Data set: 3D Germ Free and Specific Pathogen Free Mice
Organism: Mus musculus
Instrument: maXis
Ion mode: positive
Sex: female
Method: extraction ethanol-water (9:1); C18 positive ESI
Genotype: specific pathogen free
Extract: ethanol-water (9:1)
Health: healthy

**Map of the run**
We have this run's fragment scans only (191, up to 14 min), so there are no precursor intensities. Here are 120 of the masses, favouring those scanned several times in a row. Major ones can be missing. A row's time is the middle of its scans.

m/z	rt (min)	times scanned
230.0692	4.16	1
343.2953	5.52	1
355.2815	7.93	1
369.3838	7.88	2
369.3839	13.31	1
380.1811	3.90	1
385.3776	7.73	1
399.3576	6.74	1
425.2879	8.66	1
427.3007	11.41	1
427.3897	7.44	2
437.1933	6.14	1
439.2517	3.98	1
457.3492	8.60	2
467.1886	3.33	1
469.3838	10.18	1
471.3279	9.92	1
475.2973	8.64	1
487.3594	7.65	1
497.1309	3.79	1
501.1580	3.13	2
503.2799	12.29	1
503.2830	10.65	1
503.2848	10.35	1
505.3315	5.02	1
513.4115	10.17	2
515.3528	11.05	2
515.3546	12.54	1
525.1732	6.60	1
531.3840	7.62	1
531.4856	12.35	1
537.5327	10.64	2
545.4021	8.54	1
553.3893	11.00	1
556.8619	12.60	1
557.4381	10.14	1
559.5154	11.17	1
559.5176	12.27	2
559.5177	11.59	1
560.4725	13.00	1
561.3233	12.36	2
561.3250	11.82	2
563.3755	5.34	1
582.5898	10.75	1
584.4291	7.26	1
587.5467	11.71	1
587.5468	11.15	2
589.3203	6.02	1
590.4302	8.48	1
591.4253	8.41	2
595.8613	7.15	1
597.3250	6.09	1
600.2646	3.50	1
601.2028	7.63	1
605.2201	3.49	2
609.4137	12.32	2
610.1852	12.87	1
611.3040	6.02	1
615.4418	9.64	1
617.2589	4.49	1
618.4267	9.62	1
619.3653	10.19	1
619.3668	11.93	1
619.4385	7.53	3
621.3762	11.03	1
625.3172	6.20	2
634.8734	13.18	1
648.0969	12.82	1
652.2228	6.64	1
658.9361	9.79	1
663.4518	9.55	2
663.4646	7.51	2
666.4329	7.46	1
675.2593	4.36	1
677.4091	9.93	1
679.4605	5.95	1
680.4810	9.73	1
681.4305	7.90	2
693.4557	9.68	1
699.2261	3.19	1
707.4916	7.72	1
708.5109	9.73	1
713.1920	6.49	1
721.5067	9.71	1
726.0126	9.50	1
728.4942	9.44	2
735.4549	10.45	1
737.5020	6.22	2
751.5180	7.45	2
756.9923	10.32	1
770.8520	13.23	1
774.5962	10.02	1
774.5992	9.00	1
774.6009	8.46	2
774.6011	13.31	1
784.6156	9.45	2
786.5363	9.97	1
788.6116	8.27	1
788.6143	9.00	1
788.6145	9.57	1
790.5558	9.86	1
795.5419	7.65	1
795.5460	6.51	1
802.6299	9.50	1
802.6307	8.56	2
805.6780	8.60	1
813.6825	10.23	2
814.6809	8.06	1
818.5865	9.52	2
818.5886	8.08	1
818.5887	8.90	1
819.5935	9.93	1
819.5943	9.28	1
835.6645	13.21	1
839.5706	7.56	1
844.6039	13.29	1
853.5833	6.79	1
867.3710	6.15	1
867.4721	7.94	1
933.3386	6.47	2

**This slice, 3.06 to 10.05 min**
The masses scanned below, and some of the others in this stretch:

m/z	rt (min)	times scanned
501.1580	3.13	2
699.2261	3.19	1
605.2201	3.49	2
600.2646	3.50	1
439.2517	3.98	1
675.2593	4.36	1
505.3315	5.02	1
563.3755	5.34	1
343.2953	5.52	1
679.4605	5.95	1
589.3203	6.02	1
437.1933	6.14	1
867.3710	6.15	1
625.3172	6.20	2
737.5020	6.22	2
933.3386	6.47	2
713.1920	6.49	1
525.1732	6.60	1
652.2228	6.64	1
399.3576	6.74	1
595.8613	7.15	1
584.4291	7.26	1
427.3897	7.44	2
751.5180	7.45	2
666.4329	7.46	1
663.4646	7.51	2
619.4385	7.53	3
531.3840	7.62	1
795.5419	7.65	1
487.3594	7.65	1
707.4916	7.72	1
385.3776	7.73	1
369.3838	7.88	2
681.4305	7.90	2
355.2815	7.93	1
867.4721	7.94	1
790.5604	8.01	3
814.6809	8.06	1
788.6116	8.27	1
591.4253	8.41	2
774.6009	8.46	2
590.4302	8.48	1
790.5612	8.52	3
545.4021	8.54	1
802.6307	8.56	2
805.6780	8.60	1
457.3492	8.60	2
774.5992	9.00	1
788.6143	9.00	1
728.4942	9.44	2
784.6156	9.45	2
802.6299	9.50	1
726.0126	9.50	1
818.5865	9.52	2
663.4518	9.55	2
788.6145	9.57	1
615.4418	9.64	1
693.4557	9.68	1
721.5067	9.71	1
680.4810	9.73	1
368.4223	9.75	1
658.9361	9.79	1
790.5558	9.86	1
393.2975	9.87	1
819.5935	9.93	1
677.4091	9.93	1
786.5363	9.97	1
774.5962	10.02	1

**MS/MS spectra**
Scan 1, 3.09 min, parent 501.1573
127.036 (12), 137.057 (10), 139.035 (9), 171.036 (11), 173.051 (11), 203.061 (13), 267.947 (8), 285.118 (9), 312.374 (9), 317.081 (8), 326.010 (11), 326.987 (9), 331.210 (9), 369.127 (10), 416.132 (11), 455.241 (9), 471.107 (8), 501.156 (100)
Ion formula probably C20H30NaO13+. This ion alone may not settle the call.

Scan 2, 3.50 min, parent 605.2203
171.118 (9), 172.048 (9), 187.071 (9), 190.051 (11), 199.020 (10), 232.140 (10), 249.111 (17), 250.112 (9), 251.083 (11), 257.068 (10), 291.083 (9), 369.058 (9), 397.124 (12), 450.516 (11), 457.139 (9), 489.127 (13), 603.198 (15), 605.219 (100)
Composition C28H38NaO13+; not identified further. This ion alone may not settle the call.

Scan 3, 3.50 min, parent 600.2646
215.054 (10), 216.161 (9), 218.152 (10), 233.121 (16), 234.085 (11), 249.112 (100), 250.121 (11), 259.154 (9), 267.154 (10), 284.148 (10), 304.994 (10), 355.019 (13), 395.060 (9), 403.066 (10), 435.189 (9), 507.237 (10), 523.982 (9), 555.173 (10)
Tentatively Lyoniresinol 9'-glucoside, COc1cc(C2c3c(cc(OC)c(O)c3OC)CC(CO)C2COC2OC(CO)C(O)C(O)C2O)cc(OC)c1O or a related isomer (C28H38O13, [M+NH4]+). Class: Lignan glycosides.
Assigned peaks:
  m/z 355.019 C13H9NO11+•
  m/z 284.148 C14H22NO5+
  m/z 259.154 C13H23O5+
  m/z 250.121 C17H16NO+
  m/z 249.112 C14H17O4+
  m/z 233.121 C17H15N+•
  m/z 216.161 C11H22NO3+
  m/z 215.054 C9H11O6+

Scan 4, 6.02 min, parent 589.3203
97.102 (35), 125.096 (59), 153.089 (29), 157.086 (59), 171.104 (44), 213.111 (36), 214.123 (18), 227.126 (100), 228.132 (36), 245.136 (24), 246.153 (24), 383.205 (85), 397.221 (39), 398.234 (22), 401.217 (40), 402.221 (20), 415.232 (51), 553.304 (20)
Composition C29H49O12+; not identified further.

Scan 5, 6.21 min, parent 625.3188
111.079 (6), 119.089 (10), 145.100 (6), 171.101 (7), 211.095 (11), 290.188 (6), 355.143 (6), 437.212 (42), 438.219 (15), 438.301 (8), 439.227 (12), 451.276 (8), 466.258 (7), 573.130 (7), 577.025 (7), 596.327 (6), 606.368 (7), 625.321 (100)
Ion formula probably C30H50NaO12+. This ion alone may not settle the call.

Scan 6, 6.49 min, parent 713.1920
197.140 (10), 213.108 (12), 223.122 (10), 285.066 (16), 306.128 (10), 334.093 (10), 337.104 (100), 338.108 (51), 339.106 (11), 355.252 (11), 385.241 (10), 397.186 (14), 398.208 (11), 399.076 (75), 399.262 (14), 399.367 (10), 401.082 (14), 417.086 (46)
Candidate ion formulas, none certain: C23H41N2O21S+, score 0.09. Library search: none.

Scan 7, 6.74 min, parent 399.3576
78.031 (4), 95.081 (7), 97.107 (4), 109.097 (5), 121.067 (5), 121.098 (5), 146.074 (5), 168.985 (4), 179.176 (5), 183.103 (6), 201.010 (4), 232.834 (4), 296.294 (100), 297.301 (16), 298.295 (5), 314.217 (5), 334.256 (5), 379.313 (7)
C23H47N2O3+; most likely C23H46N2O3 as [M+H]+. No structure assigned. Class: Carboxylic acids and derivatives.
Candidates for C23H46N2O3 [M+H]+, with the chance of each:
  pendecamaine, CCCCCCCCCCCCCCCC(=O)NCCC[N+](C)(C)CC(=O)[O-]: 50%
  something else: 50%
Assigned peaks:
  m/z 296.294 C19H38NO+
  m/z 121.098 C4H13N2O2+

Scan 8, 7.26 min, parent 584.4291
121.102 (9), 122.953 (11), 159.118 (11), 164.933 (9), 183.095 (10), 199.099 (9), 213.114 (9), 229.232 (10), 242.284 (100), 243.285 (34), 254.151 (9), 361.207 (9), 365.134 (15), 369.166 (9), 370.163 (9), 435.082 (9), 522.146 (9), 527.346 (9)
Small ions: 159.118 C12H15+, 121.102 C9H13+. No confident formula. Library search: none.

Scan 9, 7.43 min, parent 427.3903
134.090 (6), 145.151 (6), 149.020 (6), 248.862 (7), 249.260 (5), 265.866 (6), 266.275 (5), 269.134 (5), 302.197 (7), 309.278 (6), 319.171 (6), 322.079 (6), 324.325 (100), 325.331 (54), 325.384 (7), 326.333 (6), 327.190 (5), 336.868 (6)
C25H51N2O3+; most likely C25H50N2O3 as [M+H]+. No structure assigned. A better scan would help confirm this.
Candidates for C25H50N2O3 [M+H]+, with the chance of each:
  carboxymethyl-dimethyl-[3-(octadecanoylamino)propyl]azanium, CCCCCCCCCCCCCCCCCC(=O)NCCC[N+](C)(C)CC(=O)[O-]: 35%
  CC(C)CCCCCCCCCCCCCCC(=O)NCCC[N+](C)(C)CC(=O)[O-]: 7%
  something else: 58%
Assigned peaks:
  m/z 325.384 C23H49+
  m/z 324.325 C21H42NO+
  m/z 309.278 C20H37O2+

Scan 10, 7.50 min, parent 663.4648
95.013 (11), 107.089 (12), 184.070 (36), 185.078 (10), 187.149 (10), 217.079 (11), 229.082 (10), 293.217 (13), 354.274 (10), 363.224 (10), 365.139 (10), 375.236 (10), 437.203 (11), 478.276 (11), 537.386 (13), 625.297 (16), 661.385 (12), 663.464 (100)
Small ions: 95.013 C5H3O2+. No confident formula. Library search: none.

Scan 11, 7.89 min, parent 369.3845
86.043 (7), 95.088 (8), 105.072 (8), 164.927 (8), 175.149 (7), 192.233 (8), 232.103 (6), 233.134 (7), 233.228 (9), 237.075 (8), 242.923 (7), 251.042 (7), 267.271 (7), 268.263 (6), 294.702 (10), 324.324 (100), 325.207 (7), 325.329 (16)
Composition C23H49N2O+; not identified further. A better scan would help confirm this.

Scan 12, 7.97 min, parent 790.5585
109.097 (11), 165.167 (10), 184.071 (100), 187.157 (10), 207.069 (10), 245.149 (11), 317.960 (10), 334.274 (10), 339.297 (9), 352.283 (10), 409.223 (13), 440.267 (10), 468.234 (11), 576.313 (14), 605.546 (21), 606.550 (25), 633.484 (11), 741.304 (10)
Composition C42H81NO10P+; not identified further.

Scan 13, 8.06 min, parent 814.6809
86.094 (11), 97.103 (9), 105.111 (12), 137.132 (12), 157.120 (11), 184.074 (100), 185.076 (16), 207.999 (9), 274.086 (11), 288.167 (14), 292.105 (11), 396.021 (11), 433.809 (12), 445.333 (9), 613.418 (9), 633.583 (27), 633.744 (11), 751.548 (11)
Ion formula probably C47H94N2O6P+. The selected precursor is its M+1 isotope peak.

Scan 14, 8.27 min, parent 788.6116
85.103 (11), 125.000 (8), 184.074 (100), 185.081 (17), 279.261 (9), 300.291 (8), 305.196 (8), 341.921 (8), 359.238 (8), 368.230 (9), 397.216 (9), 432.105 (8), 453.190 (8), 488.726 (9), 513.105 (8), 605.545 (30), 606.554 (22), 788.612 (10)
Fragments are those of a phosphatidylcholine. Mass fits PC 36:1, C44H86NO8P, as [M+H]+.
Assigned peaks:
  m/z 788.612 C44H87NO8P+ precursor
  m/z 359.238 C26H31O+
  m/z 300.291 C18H38NO2+
  m/z 185.081 C9H13O4+
  m/z 184.074 C5H15NO4P+
  m/z 125.000 C2H6O4P+

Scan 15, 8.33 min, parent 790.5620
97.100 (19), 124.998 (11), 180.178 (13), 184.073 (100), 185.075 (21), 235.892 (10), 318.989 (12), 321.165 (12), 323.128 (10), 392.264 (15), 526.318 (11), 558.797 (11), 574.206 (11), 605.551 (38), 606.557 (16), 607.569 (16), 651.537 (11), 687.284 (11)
phosphatidylserine; PS 36:1; C42H80NO10P; [M+H]+.
Assigned peaks:
  m/z 607.569 C39H75O4+
  m/z 605.551 C39H73O4+
  m/z 392.264 C19H38NO7+
  m/z 323.128 C20H19O4+
  m/z 321.165 C25H21+
  m/z 97.100 C7H13+

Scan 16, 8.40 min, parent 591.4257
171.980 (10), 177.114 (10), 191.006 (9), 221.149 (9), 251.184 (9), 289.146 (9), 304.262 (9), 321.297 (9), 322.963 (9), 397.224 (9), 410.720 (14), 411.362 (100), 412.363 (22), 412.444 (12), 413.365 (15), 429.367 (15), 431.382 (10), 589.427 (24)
Composition C35H59O7+; not identified further. A better scan would help confirm this.
Assigned peaks:
  m/z 413.365 C25H49O4+
  m/z 411.362 C29H47O+
  m/z 397.224 C21H33O7+
  m/z 251.184 C12H27O5+

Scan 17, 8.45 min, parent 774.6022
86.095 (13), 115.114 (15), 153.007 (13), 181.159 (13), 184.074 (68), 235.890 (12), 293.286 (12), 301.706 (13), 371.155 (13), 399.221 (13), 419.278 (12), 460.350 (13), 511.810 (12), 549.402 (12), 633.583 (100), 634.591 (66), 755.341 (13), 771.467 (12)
Ion formula probably C43H85NO8P+.

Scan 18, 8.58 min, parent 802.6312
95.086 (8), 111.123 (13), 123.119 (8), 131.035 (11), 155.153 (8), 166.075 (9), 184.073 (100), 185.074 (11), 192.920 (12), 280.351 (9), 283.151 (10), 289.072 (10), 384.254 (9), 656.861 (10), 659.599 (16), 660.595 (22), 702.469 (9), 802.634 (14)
Fragments are those of a phosphatidylcholine. Mass fits PC 37:1, C45H88NO8P, as [M+H]+.
Assigned peaks:
  m/z 802.634 C45H89NO8P+ precursor
  m/z 660.595 C42H78NO4+
  m/z 659.599 C43H79O4+
  m/z 384.254 C24H34NO3+
  m/z 184.073 C5H15NO4P+
  m/z 131.035 C5H7O4+
  m/z 95.086 C7H11+

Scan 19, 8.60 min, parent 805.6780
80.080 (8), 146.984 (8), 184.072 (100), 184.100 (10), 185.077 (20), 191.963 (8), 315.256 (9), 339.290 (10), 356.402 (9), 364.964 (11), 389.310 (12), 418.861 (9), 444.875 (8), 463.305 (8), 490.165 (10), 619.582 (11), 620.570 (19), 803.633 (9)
Probably PC O-37:1, C45H90NO7P, as [M+NH4]+.
Assigned peaks:
  m/z 620.570 C36H79NO4P+
  m/z 619.582 C37H80O4P+
  m/z 184.072 C5H15NO4P+
  m/z 146.984 C4H4O4P+

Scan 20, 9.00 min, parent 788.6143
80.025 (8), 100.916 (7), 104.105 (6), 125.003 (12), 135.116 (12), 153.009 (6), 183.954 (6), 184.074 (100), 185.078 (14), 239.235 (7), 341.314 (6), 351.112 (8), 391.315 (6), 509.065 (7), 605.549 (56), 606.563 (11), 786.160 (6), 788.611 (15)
Fragments are those of a phosphatidylcholine. Mass fits PC 36:1, C44H86NO8P, as [M+H]+. Sum composition; the individual chains are not resolved.
Assigned peaks:
  m/z 788.611 C44H87NO8P+ precursor
  m/z 606.563 C42H72NO+
  m/z 605.549 C39H73O4+
  m/z 184.074 C5H15NO4P+
  m/z 135.116 C10H15+

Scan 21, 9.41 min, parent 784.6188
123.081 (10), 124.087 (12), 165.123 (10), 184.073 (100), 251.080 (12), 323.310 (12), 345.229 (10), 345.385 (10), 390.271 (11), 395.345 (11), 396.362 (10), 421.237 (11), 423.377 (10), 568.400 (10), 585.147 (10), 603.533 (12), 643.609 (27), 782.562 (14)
Ion formula probably C45H87NO7P+.
Assigned peaks:
  m/z 603.533 C39H71O4+
  m/z 396.362 C28H46N+
  m/z 184.073 C5H15NO4P+
  m/z 123.081 C8H11O+

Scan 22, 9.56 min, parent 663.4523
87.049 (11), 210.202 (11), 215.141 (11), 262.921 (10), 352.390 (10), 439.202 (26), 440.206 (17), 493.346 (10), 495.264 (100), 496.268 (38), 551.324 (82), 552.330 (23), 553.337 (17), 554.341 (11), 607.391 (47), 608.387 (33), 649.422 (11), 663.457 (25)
Tentatively Tris(2,4-di-tert-butylphenyl)phosphate, CC(C)(C)c1ccc(OP(=O)(Oc2ccc(C(C)(C)C)cc2C(C)(C)C)Oc2ccc(C(C)(C)C)cc2C(C)(C)C)c(C(C)(C)C)c1 (C42H63O4P, [M+H]+).

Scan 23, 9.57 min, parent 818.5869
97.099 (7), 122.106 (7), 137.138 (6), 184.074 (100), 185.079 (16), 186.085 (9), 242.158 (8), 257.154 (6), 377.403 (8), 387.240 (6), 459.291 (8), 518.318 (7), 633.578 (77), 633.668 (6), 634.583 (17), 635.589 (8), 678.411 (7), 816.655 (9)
[M+H]+ of PS 38:1, C44H84NO10P (rule-based lipid annotation).
Assigned peaks:
  m/z 633.578 C41H77O4+
  m/z 257.154 C17H21O2+

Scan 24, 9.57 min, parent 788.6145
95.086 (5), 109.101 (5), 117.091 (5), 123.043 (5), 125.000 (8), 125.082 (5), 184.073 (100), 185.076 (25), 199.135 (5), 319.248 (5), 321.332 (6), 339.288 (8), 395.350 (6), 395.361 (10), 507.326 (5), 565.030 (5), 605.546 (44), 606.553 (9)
PC 36:1, C44H86NO8P, [M+H]+; phosphatidylcholine by its class-specific fragments.
Assigned peaks:
  m/z 395.350 C25H47O3+
  m/z 339.288 C21H39O3+
  m/z 319.248 C17H35O5+
  m/z 184.073 C5H15NO4P+
  m/z 125.000 C2H6O4P+
  m/z 123.043 C7H7O2+
  m/z 117.091 C6H13O2+
  m/z 109.101 C8H13+
  m/z 95.086 C7H11+

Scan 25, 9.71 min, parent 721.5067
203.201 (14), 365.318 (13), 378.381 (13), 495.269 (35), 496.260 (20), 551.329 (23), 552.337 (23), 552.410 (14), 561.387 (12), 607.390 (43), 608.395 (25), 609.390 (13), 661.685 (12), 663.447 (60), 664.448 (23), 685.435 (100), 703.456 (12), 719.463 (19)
Ion formula probably C44H70N2O4P+. This ion alone may not settle the call.

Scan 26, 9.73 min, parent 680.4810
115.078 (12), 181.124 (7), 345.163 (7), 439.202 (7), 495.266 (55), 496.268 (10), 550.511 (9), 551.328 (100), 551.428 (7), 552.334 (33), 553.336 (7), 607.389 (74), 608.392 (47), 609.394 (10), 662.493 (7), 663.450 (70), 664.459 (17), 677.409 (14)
Likely Tris(2,4-di-tert-butylphenyl)phosphate, CC(C)(C)c1ccc(OP(=O)(Oc2ccc(C(C)(C)C)cc2C(C)(C)C)Oc2ccc(C(C)(C)C)cc2C(C)(C)C)c(C(C)(C)C)c1 (C42H63O4P, [M+NH4]+).
Candidates for C42H63O4P [M+NH4]+, with the chance of each:
  Tris(2,4-di-tert-butylphenyl)phosphate, CC(C)(C)c1ccc(OP(=O)(Oc2ccc(C(C)(C)C)cc2C(C)(C)C)Oc2ccc(C(C)(C)C)cc2C(C)(C)C)c(C(C)(C)C)c1: 71%
  something else: 29%
Assigned peaks:
  m/z 664.459 C42H65O4P+•
  m/z 663.450 C42H64O4P+ loss of NH3
  m/z 607.389 C38H56O4P+ loss of C4H11N
  m/z 551.428 C40H55O+
  m/z 551.328 C34H48O4P+
  m/z 495.266 C30H40O4P+
  m/z 439.202 C26H32O4P+

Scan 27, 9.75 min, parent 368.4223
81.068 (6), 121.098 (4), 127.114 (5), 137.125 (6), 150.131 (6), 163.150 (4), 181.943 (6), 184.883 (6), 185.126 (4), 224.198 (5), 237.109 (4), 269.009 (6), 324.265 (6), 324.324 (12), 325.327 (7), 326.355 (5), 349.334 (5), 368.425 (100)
Ion formula probably C25H54N+. A better scan would help confirm this.

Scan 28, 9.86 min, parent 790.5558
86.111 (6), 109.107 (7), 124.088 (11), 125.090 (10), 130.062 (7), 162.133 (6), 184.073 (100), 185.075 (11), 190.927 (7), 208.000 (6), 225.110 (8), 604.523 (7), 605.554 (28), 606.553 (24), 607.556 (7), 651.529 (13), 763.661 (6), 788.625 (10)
A weak lead: PS 36:1, C42H80NO10P, [M+H]+.
Assigned peaks:
  m/z 605.554 C39H73O4+
  m/z 208.000 C5H7NO6P+
  m/z 184.073 C5H15NO4P+

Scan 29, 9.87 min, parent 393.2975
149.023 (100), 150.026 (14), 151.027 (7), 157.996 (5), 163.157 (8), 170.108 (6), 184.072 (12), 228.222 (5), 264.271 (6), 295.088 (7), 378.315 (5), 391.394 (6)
Composition C22H42NaO4+; not identified further. A better scan would help confirm this.

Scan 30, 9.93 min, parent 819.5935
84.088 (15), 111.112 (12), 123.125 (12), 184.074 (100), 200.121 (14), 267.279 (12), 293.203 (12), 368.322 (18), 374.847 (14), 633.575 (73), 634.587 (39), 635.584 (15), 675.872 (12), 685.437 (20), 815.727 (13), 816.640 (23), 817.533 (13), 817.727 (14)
Ion formula probably C44H85NO10P+. The selected precursor is its M+1 isotope peak.

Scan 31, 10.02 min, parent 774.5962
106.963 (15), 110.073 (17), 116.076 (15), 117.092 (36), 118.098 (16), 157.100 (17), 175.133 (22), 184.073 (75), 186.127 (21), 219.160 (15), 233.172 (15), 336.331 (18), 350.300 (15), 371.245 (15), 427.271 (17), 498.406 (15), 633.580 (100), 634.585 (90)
Ion formula probably C43H85NO8P+. Class: Glycerophospholipids.
Assigned peaks:
  m/z 633.580 C41H77O4+
  m/z 498.406 C29H57NO3P+
  m/z 219.160 C11H23O4+
  m/z 186.127 C13H16N+
  m/z 184.073 C5H15NO4P+
  m/z 175.133 C9H19O3+
  m/z 157.100 C12H13+

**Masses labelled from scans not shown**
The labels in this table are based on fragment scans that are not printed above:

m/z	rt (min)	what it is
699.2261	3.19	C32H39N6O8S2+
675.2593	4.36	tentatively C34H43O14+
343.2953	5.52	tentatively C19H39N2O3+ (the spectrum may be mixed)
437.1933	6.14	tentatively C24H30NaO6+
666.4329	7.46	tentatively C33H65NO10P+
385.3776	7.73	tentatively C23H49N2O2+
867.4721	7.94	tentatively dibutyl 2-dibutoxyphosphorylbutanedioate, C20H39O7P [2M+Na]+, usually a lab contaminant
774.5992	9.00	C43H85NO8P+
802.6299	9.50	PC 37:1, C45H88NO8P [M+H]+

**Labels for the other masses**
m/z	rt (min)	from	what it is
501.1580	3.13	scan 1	tentatively C20H30NaO13+
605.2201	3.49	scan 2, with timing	probably [M+Na]+ of the molecule that gives 600.2646 (tentatively Lyoniresinol 9'-glucoside or an isomer)
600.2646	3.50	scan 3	tentatively Lyoniresinol 9'-glucoside or an isomer, C28H38O13 [M+NH4]+
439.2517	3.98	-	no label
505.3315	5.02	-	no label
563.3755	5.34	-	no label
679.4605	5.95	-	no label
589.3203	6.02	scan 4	probably C29H49O12+
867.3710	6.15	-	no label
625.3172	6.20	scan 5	tentatively C30H50NaO12+
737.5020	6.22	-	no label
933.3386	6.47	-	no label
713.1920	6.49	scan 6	no label
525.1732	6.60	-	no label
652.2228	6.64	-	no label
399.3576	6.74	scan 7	probably C23H46N2O3 [M+H]+
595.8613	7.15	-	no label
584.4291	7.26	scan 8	no label
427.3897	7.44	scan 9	probably C25H50N2O3 [M+H]+
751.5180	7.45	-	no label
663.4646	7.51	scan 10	no label
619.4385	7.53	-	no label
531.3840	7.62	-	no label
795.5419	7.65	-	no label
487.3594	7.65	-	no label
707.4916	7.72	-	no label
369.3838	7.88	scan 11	probably C23H49N2O+
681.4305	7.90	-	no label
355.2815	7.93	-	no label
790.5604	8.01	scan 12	probably C42H81NO10P+
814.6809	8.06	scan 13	perhaps an isotope peak of C47H94N2O6P+
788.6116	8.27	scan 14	PC 36:1, C44H86NO8P [M+H]+
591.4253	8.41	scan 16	probably C35H59O7+
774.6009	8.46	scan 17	tentatively C43H85NO8P+
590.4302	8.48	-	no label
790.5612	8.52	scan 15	PS 36:1, C42H80NO10P [M+H]+
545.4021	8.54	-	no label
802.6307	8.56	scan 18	PC 37:1, C45H88NO8P [M+H]+
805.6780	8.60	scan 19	likely PC O-37:1, C45H90NO7P [M+NH4]+
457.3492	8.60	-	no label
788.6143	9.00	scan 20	PC 36:1, C44H86NO8P [M+H]+
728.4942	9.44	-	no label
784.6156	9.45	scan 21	tentatively C45H87NO7P+
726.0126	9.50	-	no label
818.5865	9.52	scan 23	PS 38:1, C44H84NO10P [M+H]+
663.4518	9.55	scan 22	tentatively Tris(2,4-di-tert-butylphenyl)phosphate, C42H63O4P [M+H]+, usually a lab contaminant
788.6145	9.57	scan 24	PC 36:1, C44H86NO8P [M+H]+
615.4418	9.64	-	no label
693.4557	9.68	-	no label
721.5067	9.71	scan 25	tentatively C44H70N2O4P+
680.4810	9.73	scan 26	likely Tris(2,4-di-tert-butylphenyl)phosphate, C42H63O4P [M+NH4]+, usually a lab contaminant
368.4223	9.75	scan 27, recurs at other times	tentatively C25H54N+ (perhaps background, or a peak's tail)
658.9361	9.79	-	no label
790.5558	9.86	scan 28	tentatively PS 36:1, C42H80NO10P [M+H]+
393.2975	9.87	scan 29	probably C22H42NaO4+
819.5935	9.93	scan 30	perhaps an isotope peak of C44H85NO10P+
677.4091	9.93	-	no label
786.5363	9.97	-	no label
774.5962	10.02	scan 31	tentatively C43H85NO8P+

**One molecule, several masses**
- At 3.50 min, 2 masses probably come from one molecule, tentatively Lyoniresinol 9'-glucoside or an isomer (C28H38O13): 600.2646 [M+NH4]+ and 605.2201 [M+Na]+.